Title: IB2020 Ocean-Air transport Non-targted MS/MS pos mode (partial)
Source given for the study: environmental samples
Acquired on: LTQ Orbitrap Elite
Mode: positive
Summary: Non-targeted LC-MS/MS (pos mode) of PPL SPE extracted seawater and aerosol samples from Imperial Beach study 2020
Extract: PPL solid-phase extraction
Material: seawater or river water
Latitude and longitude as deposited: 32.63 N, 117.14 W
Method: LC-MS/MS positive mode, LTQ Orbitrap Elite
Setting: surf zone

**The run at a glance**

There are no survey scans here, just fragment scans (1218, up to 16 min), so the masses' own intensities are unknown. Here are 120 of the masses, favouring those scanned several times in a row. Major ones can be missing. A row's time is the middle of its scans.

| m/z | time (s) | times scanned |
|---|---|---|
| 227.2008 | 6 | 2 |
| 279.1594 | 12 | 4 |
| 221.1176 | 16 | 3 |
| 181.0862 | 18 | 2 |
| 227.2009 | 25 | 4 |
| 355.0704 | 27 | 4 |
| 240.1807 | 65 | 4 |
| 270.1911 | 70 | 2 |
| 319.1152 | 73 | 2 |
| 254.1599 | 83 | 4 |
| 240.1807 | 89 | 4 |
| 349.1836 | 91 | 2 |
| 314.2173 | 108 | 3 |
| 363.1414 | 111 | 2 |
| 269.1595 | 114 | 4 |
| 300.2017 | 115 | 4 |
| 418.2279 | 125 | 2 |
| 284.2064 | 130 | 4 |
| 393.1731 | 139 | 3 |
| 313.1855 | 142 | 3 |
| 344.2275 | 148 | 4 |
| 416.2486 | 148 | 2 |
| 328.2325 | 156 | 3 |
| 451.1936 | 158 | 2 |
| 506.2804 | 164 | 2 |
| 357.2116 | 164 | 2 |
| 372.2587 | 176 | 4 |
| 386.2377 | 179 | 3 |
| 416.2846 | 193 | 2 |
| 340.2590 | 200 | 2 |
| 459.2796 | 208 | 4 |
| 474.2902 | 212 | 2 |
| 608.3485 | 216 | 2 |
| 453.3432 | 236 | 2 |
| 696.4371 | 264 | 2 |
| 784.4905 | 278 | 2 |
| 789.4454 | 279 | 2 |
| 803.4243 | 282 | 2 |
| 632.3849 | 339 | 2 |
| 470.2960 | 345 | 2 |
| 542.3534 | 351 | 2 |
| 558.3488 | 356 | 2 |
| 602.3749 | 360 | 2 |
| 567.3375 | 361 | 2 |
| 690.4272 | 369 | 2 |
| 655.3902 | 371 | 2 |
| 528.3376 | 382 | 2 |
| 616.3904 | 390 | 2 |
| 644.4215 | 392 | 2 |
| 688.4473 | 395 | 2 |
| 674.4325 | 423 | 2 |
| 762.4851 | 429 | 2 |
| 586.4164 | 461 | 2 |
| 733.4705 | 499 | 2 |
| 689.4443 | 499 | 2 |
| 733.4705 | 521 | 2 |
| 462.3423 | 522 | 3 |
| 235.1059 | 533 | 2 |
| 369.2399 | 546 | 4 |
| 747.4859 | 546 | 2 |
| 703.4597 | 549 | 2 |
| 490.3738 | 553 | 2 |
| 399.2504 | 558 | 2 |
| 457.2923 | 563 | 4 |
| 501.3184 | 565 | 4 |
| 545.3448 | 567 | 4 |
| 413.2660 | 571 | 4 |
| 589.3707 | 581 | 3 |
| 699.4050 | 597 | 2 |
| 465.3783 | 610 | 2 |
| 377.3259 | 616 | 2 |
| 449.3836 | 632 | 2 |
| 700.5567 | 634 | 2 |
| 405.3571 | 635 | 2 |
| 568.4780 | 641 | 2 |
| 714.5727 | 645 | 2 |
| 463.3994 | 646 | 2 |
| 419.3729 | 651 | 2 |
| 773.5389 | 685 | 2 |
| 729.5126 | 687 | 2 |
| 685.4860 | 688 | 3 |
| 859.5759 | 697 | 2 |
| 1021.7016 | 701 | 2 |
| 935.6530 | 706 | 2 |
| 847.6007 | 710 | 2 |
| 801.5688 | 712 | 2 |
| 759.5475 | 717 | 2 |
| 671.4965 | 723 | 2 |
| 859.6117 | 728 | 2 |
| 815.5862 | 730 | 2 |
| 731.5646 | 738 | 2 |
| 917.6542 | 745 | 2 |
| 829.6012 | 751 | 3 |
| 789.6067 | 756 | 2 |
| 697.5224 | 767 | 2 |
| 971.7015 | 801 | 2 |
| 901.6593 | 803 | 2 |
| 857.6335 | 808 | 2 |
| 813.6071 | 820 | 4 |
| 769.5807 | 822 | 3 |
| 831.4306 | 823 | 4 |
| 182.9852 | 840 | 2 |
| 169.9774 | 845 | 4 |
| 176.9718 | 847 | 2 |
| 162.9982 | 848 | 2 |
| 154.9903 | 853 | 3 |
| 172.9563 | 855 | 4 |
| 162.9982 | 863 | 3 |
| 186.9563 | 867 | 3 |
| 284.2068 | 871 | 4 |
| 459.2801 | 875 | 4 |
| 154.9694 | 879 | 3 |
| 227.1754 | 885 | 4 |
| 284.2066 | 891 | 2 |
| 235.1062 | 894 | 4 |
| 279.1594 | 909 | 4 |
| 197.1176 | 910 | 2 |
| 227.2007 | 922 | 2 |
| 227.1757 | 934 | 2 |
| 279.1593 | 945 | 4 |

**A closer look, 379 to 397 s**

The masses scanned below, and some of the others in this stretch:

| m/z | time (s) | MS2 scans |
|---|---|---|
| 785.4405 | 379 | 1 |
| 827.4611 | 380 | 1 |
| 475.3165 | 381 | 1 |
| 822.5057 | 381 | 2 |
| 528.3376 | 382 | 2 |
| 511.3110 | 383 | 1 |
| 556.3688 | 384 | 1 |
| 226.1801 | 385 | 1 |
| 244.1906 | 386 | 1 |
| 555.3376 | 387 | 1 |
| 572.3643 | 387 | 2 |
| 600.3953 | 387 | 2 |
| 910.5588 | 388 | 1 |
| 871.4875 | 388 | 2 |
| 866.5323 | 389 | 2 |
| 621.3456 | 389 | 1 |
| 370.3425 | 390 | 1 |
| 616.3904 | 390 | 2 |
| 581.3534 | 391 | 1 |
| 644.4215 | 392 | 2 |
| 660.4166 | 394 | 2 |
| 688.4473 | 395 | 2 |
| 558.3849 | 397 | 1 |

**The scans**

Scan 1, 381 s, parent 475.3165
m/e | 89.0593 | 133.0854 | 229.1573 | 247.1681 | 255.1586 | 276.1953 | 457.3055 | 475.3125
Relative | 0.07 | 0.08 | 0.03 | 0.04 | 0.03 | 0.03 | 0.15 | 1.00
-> Ion formula C27H43N2O5+; adduct and structure open.
Peak formulas, by exact mass:
- 229.1573: C16H21O+
- 247.1681: C16H23O2+
- 255.1586: C14H23O4+
- 276.1953: C17H26NO2+ (loss of C10H17NO3)
- 457.3055: C27H41N2O4+ (loss of H2O)
- 475.3125: C27H43N2O5+ (precursor)
Chance of each structure for C27H42N2O5 [M+H]+:
- 0.05 COc1ccc(CCNC(=O)C(C)C2CCC3(C)CCC(NC(C)=O)C(C)C3C2O)cc1OC
- 0.03 COCCCCC(O)(c1ccccc1OCC1CC1)C1CCCN(C(=O)C2CC(N)C(O)C2)C1
- 0.03 CC1(O)C2CCC3C(CC4C3CC(=NO)C3CC(O)CCC34C)C2CN2CC(C(=O)O)CCC21 (in silico)
- 0.89 other

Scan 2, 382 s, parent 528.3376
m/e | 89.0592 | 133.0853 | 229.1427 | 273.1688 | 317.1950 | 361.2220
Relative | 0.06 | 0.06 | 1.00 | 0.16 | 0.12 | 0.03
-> Likely formula C24H46O11 ([M+NH4]+, ion C24H50NO11+).
Peak formulas, by exact mass:
- 89.0592: C4H9O2+
- 229.1427: C12H21O4+
- 273.1688: C14H25O5+

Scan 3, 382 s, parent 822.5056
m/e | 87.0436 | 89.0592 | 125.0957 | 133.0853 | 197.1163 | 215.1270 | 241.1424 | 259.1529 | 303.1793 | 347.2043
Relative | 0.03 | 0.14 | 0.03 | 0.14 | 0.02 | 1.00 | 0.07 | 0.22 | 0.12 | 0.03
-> Likely formula C37H72O18 ([M+NH4]+, ion C37H76NO18+).
Peak formulas, by exact mass:
- 89.0592: C4H9O2+
- 215.1270: C11H19O4+
- 241.1424: C13H21O4+
- 259.1529: C13H23O5+
- 303.1793: C15H27O6+
Chance of each structure for C37H72O18 [M+NH4]+:
- 0.17 O=C(O)CCCCCCCC(=O)OCCOCCOCCOCCOCCOCCOCCOCCOCCOCCOCCOCCOCCOCCO (in silico)
- 0.83 other

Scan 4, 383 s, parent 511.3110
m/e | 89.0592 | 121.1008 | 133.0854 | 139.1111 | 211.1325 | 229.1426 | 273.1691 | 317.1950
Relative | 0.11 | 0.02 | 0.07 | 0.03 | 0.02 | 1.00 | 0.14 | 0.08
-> Elutes with scan 2, and the two masses fit one molecule, C24H46O11, as [M+NH4]+ there and [M+H]+ here. That would make the ion C24H47O11+.
Peak formulas, by exact mass:
- 89.0592: C4H9O2+
- 229.1426: C12H21O4+
- 273.1691: C14H25O5+
- 317.1950: C16H29O6+ (loss of C8H18O5)

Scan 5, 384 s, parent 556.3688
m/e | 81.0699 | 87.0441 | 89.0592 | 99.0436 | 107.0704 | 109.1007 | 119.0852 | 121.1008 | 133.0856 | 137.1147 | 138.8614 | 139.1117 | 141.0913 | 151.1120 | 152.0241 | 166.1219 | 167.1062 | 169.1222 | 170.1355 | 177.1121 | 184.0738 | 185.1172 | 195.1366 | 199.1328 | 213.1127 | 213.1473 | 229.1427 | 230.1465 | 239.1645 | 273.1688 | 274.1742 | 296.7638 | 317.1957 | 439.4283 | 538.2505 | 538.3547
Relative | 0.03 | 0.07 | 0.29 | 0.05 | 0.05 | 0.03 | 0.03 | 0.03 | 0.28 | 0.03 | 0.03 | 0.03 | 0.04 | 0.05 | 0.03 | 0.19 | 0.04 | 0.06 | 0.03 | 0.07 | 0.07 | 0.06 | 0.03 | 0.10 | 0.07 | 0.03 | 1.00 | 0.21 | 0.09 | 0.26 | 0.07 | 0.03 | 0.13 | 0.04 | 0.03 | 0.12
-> Ion formula probably C26H54NO11+.
Peak formulas, by exact mass:
- 87.0441: C4H7O2+
- 89.0592: C4H9O2+
- 99.0436: C5H7O2+
- 107.0704: C4H11O3+
- 151.1120: C10H15O+
- 166.1219: C10H16NO+
- 169.1222: C10H17O2+
- 177.1121: C8H17O4+
- 185.1172: C10H17O3+
- 199.1328: C11H19O3+
- 229.1427: C12H21O4+
- 273.1688: C14H25O5+
- 538.3547: C26H52NO10+ (loss of H2O)

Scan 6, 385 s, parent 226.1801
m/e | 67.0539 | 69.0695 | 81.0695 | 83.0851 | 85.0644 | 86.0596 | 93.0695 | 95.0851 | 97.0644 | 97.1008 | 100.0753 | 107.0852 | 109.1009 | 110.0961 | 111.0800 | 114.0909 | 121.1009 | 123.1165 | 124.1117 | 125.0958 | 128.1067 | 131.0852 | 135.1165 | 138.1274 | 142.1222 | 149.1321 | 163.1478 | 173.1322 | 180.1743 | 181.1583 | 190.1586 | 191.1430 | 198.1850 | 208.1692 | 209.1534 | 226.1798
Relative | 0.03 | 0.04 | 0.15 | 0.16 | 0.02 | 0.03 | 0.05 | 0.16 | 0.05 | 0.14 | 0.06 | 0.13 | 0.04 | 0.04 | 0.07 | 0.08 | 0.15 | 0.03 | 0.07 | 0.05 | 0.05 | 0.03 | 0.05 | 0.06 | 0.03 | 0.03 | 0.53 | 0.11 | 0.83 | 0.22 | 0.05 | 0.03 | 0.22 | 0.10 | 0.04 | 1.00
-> Ion formula C13H24NO2+; adduct and structure open.
Peak formulas, by exact mass:
- 69.0695: C5H9+ (loss of C8H15NO2)
- 81.0695: C6H9+ (loss of C7H15NO2)
- 83.0851: C6H11+ (loss of C7H13NO2)
- 93.0695: C7H9+ (loss of C6H15NO2)
- 95.0851: C7H11+ (loss of C6H13NO2)
- 97.0644: C6H9O+ (loss of C7H15NO)
- 97.1008: C7H13+ (loss of C6H11NO2)
- 100.0753: C5H10NO+ (loss of C8H14O)
- 107.0852: C8H11+ (loss of C5H13NO2)
- 109.1009: C8H13+ (loss of C5H11NO2)
- 110.0961: C7H12N+ (loss of C6H12O2)
- 111.0800: C7H11O+ (loss of C6H13NO)
- 114.0909: C6H12NO+ (loss of C7H12O)
- 121.1009: C9H13+ (loss of C4H11NO2)
- 123.1165: C9H15+ (loss of C4H9NO2)
- 124.1117: C8H14N+ (loss of C5H10O2)
- 125.0958: C8H13O+ (loss of C5H11NO)
- 128.1067: C7H14NO+ (loss of C6H10O)
- 131.0852: C10H11+
- 135.1165: C10H15+ (loss of C3H9NO2)
- 138.1274: C9H16N+ (loss of C4H8O2)
- 163.1478: C12H19+ (loss of CH5NO2)
- 173.1322: C13H17+ (loss of 2 H2O + NH3)
- 180.1743: C12H22N+ (loss of CH2O2)
- 181.1583: C12H21O+ (loss of CH3NO)
- 190.1586: C13H20N+ (loss of 2 H2O)
- 198.1850: C12H24NO+ (loss of CO)
- 208.1692: C13H22NO+ (loss of H2O)
- 209.1534: C13H21O2+ (loss of NH3)
- 226.1798: C13H24NO2+ (precursor)

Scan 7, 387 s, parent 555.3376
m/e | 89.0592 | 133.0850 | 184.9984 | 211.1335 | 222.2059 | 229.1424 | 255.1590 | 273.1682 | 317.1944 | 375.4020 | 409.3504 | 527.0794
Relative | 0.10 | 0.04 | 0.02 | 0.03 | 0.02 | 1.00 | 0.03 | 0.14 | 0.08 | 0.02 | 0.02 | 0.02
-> [M+H]+ of C26H50O12; a weak lead is O=C(CCCCCCCCC(=O)OCCOCCOCCOCCO)OCCOCCOCCOCCO or something close to it.
Peak formulas, by exact mass:
- 89.0592: C4H9O2+
- 229.1424: C12H21O4+
- 273.1682: C14H25O5+
- 317.1944: C16H29O6+
Chance of each structure for C26H50O12 [M+H]+:
- 0.41 O=C(CCCCCCCCC(=O)OCCOCCOCCOCCO)OCCOCCOCCOCCO
- 0.08 O=C(O)CCCCCCCCC(=O)OCCOCCOCCOCCOCCOCCOCCOCCO (in silico)
- 0.51 other

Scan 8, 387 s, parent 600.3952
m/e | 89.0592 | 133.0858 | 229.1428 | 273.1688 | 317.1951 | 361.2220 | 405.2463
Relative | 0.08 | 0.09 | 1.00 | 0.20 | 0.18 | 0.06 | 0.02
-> Likely formula C28H54O12 ([M+NH4]+, ion C28H58NO12+). Class: Fatty Acyls.
Peak formulas, by exact mass:
- 89.0592: C4H9O2+
- 229.1428: C12H21O4+
- 273.1688: C14H25O5+
- 317.1951: C16H29O6+

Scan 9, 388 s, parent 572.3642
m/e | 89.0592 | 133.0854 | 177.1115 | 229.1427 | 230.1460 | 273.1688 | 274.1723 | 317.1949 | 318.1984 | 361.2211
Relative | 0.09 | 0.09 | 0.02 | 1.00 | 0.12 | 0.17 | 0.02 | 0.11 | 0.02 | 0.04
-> Appears at about the same time as scan 7, and the two masses fit one molecule, C26H50O12, as [M+H]+ there and [M+NH4]+ here. Tentatively O=C(CCCCCCCCC(=O)OCCOCCOCCOCCO)OCCOCCOCCOCCO (C26H50O12, [M+NH4]+).
Peak formulas, by exact mass:
- 89.0592: C4H9O2+
- 229.1427: C12H21O4+
- 273.1688: C14H25O5+
Chance of each structure for C26H50O12 [M+NH4]+:
- 0.66 O=C(CCCCCCCCC(=O)OCCOCCOCCOCCO)OCCOCCOCCOCCO
- 0.34 other

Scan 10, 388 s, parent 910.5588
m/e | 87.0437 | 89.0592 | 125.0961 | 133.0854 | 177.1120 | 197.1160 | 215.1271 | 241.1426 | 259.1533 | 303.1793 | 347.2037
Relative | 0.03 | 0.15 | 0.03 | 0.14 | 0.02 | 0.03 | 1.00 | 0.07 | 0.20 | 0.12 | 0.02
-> Likely formula C41H80O20 ([M+NH4]+, ion C41H84NO20+). Class: Hydroxy acids and derivatives.
Peak formulas, by exact mass:
- 89.0592: C4H9O2+
- 215.1271: C11H19O4+
- 241.1426: C13H21O4+
- 259.1533: C13H23O5+
- 303.1793: C15H27O6+
Chance of each structure for C41H80O20 [M+NH4]+:
- 0.20 O=C(O)CCCCCCCC(=O)OCCOCCOCCOCCOCCOCCOCCOCCOCCOCCOCCOCCOCCOCCOCCOCCO (in silico)
- 0.80 other

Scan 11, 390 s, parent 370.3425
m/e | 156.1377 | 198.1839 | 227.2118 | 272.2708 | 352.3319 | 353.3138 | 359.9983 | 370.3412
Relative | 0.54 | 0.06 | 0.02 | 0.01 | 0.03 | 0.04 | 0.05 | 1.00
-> Ion formula probably C21H44N3O2+.
Peak formulas, by exact mass:
- 156.1377: C9H18NO+
- 198.1839: C12H24NO+ (loss of C9H20N2O)
- 352.3319: C21H42N3O+ (loss of H2O)
- 353.3138: C21H41N2O2+ (loss of NH3)
- 370.3412: C21H44N3O2+ (precursor)

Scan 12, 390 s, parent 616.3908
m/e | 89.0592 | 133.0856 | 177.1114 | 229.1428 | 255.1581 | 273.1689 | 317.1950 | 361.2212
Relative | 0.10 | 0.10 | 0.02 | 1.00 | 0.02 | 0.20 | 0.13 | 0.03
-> Likely formula C28H54O13 ([M+NH4]+, ion C28H58NO13+).
Peak formulas, by exact mass:
- 89.0592: C4H9O2+
- 229.1428: C12H21O4+
- 273.1689: C14H25O5+
- 317.1950: C16H29O6+
Chance of each structure for C28H54O13 [M+NH4]+:
- 0.09 O=C(CCCCCCCCC(=O)OCCOCCOCCOCCOCCO)OCCOCCOCCOCCO (in silico)
- 0.07 O=C(O)CCCCCCCCC(=O)OCCOCCOCCOCCOCCOCCOCCOCCOCCO (in silico)
- 0.84 other

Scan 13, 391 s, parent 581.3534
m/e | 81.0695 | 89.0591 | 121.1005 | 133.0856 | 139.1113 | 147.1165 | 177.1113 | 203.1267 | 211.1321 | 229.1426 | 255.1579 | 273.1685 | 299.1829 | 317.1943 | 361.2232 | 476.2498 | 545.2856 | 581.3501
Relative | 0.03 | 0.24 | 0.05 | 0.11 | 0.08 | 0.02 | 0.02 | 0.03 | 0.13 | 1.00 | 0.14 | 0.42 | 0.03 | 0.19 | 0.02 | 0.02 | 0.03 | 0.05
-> Elutes with scan 12, and together they fit one molecule, C28H54O13, as [M+NH4]+ there and [M+H-H2O]+ here. So this ion is probably C28H53O12+.
Peak formulas, by exact mass:
- 89.0591: C4H9O2+
- 121.1005: C9H13+
- 139.1113: C9H15O+
- 211.1321: C12H19O3+
- 229.1426: C12H21O4+
- 255.1579: C14H23O4+
- 273.1685: C14H25O5+
- 317.1943: C16H29O6+
- 581.3501: C28H53O12+ (precursor)

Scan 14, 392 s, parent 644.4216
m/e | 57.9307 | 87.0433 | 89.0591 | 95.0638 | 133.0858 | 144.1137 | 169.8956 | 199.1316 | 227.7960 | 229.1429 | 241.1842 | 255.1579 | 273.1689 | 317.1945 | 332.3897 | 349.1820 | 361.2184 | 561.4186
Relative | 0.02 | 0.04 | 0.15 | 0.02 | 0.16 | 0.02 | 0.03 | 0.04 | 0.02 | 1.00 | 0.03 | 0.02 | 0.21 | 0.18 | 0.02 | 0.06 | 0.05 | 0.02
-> Likely formula C30H58O13 ([M+NH4]+, ion C30H62NO13+).
Peak formulas, by exact mass:
- 87.0433: C4H7O2+
- 89.0591: C4H9O2+
- 229.1429: C12H21O4+
- 273.1689: C14H25O5+
- 317.1945: C16H29O6+

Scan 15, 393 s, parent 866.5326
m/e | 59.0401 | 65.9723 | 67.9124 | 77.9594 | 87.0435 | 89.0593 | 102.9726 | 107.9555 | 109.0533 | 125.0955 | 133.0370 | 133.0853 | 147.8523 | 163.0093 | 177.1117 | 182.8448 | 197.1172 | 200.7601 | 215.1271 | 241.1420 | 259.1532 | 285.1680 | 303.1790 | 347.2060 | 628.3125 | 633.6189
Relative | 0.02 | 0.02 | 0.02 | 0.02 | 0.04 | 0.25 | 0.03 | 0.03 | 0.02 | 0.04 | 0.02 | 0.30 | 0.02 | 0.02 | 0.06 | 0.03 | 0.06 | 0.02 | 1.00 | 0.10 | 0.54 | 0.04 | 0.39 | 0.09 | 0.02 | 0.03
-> Likely formula C39H76O19 ([M+NH4]+, ion C39H80NO19+).
Peak formulas, by exact mass:
- 87.0435: C4H7O2+
- 89.0593: C4H9O2+
- 125.0955: C8H13O+
- 177.1117: C8H17O4+
- 197.1172: C11H17O3+
- 215.1271: C11H19O4+
- 241.1420: C13H21O4+
- 259.1532: C13H23O5+
- 285.1680: C15H25O5+
- 303.1790: C15H27O6+
- 347.2060: C17H31O7+
Chance of each structure for C39H76O19 [M+NH4]+:
- 0.20 O=C(O)CCCCCCCC(=O)OCCOCCOCCOCCOCCOCCOCCOCCOCCOCCOCCOCCOCCOCCOCCO (in silico)
- 0.80 other

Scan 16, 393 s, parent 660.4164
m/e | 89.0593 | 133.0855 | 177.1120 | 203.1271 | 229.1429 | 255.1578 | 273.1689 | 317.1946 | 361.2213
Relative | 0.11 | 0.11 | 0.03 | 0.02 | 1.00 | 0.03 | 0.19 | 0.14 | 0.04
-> Likely formula C30H58O14 ([M+NH4]+, ion C30H62NO14+).
Peak formulas, by exact mass:
- 89.0593: C4H9O2+
- 229.1429: C12H21O4+
- 273.1689: C14H25O5+
- 317.1946: C16H29O6+
Chance of each structure for C30H58O14 [M+NH4]+:
- 0.11 O=C(CCCCCCCCC(=O)OCCOCCOCCOCCOCCO)OCCOCCOCCOCCOCCO (in silico)
- 0.05 O=C(O)CCCCCCCCC(=O)OCCOCCOCCOCCOCCOCCOCCOCCOCCOCCO (in silico)
- 0.84 other

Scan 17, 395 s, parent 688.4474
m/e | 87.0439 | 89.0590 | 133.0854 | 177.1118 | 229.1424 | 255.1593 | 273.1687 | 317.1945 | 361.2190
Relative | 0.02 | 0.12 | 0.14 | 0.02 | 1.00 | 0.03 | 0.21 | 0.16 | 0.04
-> Likely formula C32H62O14 ([M+NH4]+, ion C32H66NO14+). Class: Fatty Acyls.
Peak formulas, by exact mass:
- 89.0590: C4H9O2+
- 229.1424: C12H21O4+
- 273.1687: C14H25O5+
- 317.1945: C16H29O6+
- 361.2190: C18H33O7+

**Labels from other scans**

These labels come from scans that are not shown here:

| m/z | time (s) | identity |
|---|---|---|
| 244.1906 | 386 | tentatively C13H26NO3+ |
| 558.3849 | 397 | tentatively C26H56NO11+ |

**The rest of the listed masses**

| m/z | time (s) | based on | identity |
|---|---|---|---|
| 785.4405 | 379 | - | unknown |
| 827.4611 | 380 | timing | probably [M+Na]+ of the molecule that gives 822.5057 (C37H72O18), in a PEG-type series, so probably a contaminant |
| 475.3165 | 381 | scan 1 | C27H43N2O5+ |
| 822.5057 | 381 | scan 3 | probably C37H72O18 [M+NH4]+, in a PEG-type series, so probably a contaminant |
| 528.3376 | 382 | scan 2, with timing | probably [M+NH4]+ of the molecule that gives 511.3110 (C24H46O11) |
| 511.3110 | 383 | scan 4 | probably C24H46O11 [M+H]+ |
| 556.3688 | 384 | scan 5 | tentatively C26H54NO11+, in a PEG-type series, so probably a contaminant |
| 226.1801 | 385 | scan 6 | C13H24NO2+ |
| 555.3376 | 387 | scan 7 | tentatively O=C(CCCCCCCCC(=O)OCCOCCOCCOCCO)OCCOCCOCCOCCO or an isomer, C26H50O12 [M+H]+, usually a lab contaminant |
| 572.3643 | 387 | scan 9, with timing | probably [M+NH4]+ of the molecule that gives 555.3376 (tentatively O=C(CCCCCCCCC(=O)OCCOCCOCCOCCO)OCCOCCOCCOCCO or an isomer), usually a lab contaminant |
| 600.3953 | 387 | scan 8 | probably C28H54O12 [M+NH4]+, in a PEG-type series, so probably a contaminant |
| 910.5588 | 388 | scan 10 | probably C41H80O20 [M+NH4]+, in a PEG-type series, so probably a contaminant |
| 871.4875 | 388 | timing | probably [M+Na]+ of the molecule that gives 866.5323 (C39H76O19), in a PEG-type series, so probably a contaminant |
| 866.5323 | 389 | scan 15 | probably C39H76O19 [M+NH4]+, in a PEG-type series, so probably a contaminant |
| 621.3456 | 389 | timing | probably [M+Na]+ of the molecule that gives 616.3904 (C28H54O13), in a PEG-type series, so probably a contaminant |
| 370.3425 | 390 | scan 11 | tentatively C21H44N3O2+ |
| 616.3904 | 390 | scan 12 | probably C28H54O13 [M+NH4]+, in a PEG-type series, so probably a contaminant |
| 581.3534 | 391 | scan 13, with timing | probably [M+H-H2O]+ of the molecule that gives 616.3904 (C28H54O13), in a PEG-type series, so probably a contaminant |
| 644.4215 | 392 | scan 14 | probably C30H58O13 [M+NH4]+, in a PEG-type series, so probably a contaminant |
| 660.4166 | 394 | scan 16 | probably C30H58O14 [M+NH4]+, in a PEG-type series, so probably a contaminant |
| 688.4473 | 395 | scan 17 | probably C32H62O14 [M+NH4]+, in a PEG-type series, so probably a contaminant |

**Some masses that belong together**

- At 381 s, 2 masses probably come from one molecule, C37H72O18, in a PEG-type series, so probably a contaminant: 822.5057 [M+NH4]+ and 827.4611 [M+Na]+.
- At 383 s, 2 masses probably come from one molecule, C24H46O11: 511.3110 [M+H]+ and 528.3376 [M+NH4]+.
- At 387 s, 2 masses probably come from one molecule, tentatively O=C(CCCCCCCCC(=O)OCCOCCOCCOCCO)OCCOCCOCCOCCO or an isomer (C26H50O12), usually a lab contaminant: 555.3376 [M+H]+ and 572.3643 [M+NH4]+.
- At 389 s, 2 masses probably come from one molecule, C39H76O19, in a PEG-type series, so probably a contaminant: 866.5323 [M+NH4]+ and 871.4875 [M+Na]+.
- At 390 s, 3 masses probably come from one molecule, C28H54O13, in a PEG-type series, so probably a contaminant: 616.3904 [M+NH4]+, 621.3456 [M+Na]+ and 581.3534 [M+H-H2O]+.